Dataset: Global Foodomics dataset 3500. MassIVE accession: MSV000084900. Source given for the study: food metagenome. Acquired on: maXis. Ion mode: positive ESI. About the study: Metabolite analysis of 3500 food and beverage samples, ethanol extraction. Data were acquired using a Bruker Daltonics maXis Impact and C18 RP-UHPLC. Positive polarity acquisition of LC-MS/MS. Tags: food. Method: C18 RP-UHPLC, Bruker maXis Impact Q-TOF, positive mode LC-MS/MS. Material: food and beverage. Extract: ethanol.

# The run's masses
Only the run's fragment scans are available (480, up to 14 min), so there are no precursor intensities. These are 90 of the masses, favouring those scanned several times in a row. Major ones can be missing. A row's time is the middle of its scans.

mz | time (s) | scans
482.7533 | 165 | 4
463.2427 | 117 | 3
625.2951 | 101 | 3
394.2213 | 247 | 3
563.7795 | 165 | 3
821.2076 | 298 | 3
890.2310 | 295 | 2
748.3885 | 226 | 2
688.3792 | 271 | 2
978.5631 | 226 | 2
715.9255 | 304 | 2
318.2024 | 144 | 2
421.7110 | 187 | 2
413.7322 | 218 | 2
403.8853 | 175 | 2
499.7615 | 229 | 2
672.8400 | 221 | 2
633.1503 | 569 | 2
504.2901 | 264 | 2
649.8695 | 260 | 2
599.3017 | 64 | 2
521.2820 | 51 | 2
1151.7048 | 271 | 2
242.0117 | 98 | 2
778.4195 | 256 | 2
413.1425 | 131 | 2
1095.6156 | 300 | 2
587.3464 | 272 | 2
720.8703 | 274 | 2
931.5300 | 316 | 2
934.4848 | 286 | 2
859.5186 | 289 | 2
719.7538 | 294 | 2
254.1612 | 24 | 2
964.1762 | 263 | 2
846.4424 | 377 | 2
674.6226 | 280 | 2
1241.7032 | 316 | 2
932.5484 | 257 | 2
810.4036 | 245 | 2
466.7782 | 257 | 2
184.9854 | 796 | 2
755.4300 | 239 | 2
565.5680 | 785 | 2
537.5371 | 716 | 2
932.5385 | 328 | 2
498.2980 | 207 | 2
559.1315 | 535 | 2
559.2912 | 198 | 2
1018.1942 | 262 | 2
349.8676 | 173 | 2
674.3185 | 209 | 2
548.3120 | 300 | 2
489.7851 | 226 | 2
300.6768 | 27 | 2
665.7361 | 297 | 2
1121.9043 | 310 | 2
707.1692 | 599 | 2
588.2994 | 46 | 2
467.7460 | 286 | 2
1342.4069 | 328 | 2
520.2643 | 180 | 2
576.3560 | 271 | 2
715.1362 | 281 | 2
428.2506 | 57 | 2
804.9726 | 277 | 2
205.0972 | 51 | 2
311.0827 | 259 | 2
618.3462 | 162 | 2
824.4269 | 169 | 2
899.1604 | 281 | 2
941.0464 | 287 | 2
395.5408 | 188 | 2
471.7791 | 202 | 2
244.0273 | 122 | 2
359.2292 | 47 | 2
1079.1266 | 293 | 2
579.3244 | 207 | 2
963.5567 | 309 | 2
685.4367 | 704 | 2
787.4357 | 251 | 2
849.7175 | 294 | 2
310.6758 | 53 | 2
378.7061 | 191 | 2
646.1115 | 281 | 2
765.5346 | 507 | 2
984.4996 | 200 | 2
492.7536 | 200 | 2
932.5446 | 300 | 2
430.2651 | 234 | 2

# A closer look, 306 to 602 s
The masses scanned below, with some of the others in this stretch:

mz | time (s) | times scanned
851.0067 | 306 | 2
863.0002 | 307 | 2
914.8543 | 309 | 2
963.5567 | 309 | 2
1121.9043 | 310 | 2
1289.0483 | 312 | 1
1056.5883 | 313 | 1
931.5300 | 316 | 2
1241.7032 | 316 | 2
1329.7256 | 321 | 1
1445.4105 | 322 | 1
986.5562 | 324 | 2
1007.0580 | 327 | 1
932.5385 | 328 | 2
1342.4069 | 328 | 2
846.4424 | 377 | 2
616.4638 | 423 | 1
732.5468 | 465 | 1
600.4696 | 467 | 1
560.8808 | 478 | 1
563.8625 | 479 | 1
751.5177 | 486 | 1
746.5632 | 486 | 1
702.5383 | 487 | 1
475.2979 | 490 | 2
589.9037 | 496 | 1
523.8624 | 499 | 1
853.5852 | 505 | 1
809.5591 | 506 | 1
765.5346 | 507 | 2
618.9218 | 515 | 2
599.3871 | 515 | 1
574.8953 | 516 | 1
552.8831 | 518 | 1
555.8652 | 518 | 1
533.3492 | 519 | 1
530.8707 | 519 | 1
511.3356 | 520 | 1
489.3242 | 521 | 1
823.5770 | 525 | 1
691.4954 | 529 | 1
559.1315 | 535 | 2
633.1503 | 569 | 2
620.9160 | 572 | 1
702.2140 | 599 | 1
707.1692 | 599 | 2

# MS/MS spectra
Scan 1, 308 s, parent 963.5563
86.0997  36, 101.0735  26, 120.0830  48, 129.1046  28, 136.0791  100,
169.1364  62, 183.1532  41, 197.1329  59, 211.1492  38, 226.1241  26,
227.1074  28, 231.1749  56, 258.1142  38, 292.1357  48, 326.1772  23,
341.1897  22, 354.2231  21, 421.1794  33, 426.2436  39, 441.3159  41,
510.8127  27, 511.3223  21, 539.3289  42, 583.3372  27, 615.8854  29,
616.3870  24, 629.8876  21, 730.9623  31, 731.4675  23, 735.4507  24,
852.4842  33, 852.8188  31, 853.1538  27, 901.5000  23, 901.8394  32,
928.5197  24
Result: Losses from the precursor: H2O + NH3 to 928.5197. Formula: undetermined. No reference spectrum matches.

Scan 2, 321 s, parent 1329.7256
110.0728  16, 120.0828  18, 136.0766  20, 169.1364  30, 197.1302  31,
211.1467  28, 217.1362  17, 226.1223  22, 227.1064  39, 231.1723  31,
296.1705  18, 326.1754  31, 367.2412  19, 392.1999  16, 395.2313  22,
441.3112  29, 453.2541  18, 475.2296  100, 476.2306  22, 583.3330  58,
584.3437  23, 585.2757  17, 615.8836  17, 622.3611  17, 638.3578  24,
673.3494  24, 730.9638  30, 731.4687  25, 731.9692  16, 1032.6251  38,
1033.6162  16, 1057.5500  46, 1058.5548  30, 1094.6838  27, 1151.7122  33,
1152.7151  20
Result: Fragments with one fitting formula: 136.0766 C8H10NO+. Often a marker: 136.0766 (tyrosine immonium); isomers are possible. Formula: undetermined. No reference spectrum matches.

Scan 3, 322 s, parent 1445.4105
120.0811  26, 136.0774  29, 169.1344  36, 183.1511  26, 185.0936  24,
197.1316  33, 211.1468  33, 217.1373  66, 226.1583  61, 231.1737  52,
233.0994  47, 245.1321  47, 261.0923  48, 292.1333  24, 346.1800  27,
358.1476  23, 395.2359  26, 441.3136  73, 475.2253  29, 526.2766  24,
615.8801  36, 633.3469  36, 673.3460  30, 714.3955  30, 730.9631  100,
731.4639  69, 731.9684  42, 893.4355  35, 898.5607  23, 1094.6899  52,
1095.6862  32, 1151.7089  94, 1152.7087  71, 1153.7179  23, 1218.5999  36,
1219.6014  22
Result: Fragments with one fitting formula: 169.1344 C9H17N2O+, 120.0811 C8H10N+. Often a marker: 120.0811 (phenylalanine immonium); isomers are possible. Formula: undetermined. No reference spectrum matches.

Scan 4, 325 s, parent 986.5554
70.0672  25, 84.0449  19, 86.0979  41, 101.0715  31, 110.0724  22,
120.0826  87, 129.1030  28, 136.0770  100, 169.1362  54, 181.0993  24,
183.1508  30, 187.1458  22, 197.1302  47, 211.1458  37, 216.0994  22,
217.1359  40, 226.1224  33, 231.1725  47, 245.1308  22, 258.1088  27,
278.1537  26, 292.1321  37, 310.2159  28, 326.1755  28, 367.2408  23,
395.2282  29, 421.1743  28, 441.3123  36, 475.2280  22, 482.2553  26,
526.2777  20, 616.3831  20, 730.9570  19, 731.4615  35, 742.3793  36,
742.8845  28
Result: Fragments with one fitting formula: 129.1030 C6H13N2O+, 101.0715 C4H9N2O+, 84.0449 C4H6NO+. Often a marker: 84.0449 (glutamate or glutamine fragment); isomers are possible. Formula: undetermined. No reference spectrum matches.

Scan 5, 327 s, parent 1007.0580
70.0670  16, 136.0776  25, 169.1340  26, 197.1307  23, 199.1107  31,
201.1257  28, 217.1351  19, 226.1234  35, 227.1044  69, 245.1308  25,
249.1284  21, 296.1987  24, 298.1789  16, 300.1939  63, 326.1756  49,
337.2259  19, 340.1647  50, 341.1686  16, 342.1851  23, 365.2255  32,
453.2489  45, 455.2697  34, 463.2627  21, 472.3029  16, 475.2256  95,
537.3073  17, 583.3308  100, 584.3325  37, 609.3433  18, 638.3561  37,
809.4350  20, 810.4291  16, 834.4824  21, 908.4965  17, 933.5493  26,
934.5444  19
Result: Fragments with one fitting formula: 169.1340 C9H17N2O+. Formula: undetermined. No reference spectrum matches.

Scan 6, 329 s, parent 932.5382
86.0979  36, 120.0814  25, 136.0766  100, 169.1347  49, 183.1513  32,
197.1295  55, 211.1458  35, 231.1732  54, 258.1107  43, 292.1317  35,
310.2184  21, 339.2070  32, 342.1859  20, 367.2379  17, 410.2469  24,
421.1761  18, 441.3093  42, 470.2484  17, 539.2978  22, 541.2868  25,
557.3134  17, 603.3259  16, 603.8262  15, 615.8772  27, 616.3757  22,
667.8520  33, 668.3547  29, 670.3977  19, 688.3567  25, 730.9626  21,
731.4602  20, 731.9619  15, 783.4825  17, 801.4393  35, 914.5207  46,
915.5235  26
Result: Fragments with one fitting formula: 169.1347 C9H17N2O+, 136.0766 C8H10NO+, 120.0814 C8H10N+. Often a marker: 136.0766 (tyrosine immonium), 120.0814 (phenylalanine immonium); isomers are possible. Formula: undetermined. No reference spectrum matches.

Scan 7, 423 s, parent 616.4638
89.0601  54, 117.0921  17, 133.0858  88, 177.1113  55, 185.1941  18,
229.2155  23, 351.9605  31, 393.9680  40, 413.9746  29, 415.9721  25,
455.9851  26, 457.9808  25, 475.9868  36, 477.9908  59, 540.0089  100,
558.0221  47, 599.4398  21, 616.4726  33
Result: C30H66NO11+; most likely C30H62O11 as [M+NH4]+. No structure assigned. Some main peaks are unassigned, so the spectrum may be mixed.

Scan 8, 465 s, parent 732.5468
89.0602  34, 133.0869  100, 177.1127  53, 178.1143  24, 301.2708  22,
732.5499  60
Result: Tentatively CCCCCCCCCCCCOCCOCCOCCOCCOCCOCCOCCOCCOCCOCCOCCOCCO or a related isomer (C36H74O13, [M+NH4]+).
Fragment ions:
  m/z 89.0602 C4H9O2+
  m/z 133.0869 C6H13O3+
  m/z 177.1127 C8H17O4+
  m/z 732.5499 C36H78NO13+ (precursor)

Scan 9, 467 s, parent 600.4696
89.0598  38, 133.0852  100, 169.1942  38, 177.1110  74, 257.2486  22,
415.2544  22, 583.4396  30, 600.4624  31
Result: Tentatively Polidocanol, CCCCCCCCCCCCOCCOCCOCCOCCOCCOCCOCCOCCOCCO or a related isomer (C30H62O10, [M+NH4]+). Class: Organooxygen compounds.
Fragment ions:
  m/z 89.0598 C4H9O2+
  m/z 133.0852 C6H13O3+
  m/z 257.2486 C16H33O2+
  m/z 415.2544 C18H39O10+
  m/z 583.4396 C30H63O10+ loss of NH3
  m/z 600.4624 C30H66NO10+ (precursor)

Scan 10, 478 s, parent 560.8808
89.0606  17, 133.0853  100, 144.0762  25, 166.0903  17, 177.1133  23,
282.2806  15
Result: Fragments with one fitting formula: 144.0762 C5H10N3O2+, 89.0606 C4H9O2+. Often a marker: 89.0606 (polyethylene glycol unit); isomers are possible. Formula: undetermined. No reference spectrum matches.

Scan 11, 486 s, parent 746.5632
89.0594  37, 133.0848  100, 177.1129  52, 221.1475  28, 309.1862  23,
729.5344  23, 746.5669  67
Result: C37H80NO13+; most likely C37H76O13 as [M+NH4]+. No structure assigned.
Chance of each structure for C37H76O13 [M+NH4]+:
  CCCCCCCCCCCCCOCCOCCOCCOCCOCCOCCOCCOCCOCCOCCOCCOCCO 0.44
  something else 0.56
Fragment ions:
  m/z 89.0594 C4H9O2+
  m/z 177.1129 C8H17O4+
  m/z 309.1862 C21H25O2+
  m/z 729.5344 C37H77O13+ loss of NH3
  m/z 746.5669 C37H80NO13+ (precursor)

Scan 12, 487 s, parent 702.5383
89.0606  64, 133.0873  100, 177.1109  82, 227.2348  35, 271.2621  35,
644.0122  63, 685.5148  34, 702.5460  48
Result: C35H76NO12+; most likely C35H72O12 as [M+NH4]+. No structure assigned.

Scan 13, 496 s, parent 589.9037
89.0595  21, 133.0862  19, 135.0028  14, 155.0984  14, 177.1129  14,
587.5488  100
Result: Fragments with one fitting formula: 133.0862 C6H13O3+, 89.0595 C4H9O2+. Often a marker: 133.0862 (polyethylene glycol unit), 89.0595 (polyethylene glycol unit); isomers are possible. Formula: undetermined. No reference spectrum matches.

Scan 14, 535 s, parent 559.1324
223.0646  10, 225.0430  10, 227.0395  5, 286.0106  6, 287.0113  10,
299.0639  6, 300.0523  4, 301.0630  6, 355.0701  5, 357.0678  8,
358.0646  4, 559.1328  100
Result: Reads as siloxane background ion. This scan alone may not settle the call.

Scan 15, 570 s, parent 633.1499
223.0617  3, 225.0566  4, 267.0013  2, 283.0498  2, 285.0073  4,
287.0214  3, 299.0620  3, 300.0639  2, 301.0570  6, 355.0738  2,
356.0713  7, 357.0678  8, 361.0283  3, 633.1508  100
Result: Reads as siloxane background ion.

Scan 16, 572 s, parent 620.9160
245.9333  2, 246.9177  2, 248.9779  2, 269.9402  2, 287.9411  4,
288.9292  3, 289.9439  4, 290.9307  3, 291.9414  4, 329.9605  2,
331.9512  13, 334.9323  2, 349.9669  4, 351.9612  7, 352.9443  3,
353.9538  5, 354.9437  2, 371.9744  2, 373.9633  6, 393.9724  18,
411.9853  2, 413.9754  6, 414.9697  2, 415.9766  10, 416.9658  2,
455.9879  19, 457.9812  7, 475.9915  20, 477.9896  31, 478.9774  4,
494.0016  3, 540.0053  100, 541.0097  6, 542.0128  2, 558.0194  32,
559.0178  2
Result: Reads as inorganic or metal-containing ion.

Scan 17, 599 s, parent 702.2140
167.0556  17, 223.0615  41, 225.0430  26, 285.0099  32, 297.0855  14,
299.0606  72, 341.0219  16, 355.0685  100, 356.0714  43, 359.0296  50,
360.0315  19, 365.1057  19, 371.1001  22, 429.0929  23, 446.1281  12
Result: Reads as siloxane background ion.

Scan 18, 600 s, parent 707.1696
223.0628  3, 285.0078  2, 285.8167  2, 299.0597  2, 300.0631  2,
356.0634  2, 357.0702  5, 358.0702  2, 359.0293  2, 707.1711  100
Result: Reads as siloxane background ion. This scan alone may not settle the call.

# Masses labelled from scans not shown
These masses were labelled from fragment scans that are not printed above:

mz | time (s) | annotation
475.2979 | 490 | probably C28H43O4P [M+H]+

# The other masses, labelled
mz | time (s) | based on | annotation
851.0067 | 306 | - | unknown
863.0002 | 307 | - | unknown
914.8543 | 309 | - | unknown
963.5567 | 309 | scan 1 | unknown
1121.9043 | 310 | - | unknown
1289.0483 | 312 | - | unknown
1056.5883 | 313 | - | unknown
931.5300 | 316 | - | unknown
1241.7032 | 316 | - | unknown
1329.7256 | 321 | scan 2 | unknown
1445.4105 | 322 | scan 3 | unknown
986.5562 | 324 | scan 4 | unknown
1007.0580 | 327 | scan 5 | unknown
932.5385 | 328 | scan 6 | unknown
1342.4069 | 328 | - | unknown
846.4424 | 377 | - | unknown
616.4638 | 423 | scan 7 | probably C30H62O11 [M+NH4]+ (the spectrum may be mixed)
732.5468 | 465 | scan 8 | tentatively CCCCCCCCCCCCOCCOCCOCCOCCOCCOCCOCCOCCOCCOCCOCCOCCO or an isomer, C36H74O13 [M+NH4]+, usually a lab contaminant
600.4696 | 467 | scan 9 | tentatively Polidocanol or an isomer, C30H62O10 [M+NH4]+, usually a lab contaminant
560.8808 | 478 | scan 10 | unknown
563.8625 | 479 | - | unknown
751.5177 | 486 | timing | probably [M+Na]+ of the molecule that gives 746.5632 (C37H76O13)
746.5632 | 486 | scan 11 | probably C37H76O13 [M+NH4]+
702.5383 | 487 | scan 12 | probably C35H72O12 [M+NH4]+
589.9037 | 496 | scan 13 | unknown
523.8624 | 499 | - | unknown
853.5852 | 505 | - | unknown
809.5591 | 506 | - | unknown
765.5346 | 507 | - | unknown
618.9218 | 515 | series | probably a PEG-type polymer or detergent, in a series with steps of C2H4O
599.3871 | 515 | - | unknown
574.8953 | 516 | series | probably a PEG-type polymer or detergent, in a series with steps of C2H4O
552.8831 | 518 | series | probably a PEG-type polymer or detergent, in a series with steps of C2H4O
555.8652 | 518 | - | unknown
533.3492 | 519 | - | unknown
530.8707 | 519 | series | probably a PEG-type polymer or detergent, in a series with steps of C2H4O
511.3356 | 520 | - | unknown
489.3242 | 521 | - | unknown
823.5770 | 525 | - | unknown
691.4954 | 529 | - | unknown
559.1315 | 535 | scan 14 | probably a siloxane background ion
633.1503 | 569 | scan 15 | probably a siloxane background ion
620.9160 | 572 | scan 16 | probably an inorganic or metal-containing ion
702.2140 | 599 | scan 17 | probably a siloxane background ion
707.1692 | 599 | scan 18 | probably a siloxane background ion

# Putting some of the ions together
- At 486 s, 2 masses probably come from one molecule, C37H76O13: 746.5632 [M+NH4]+ and 751.5177 [M+Na]+.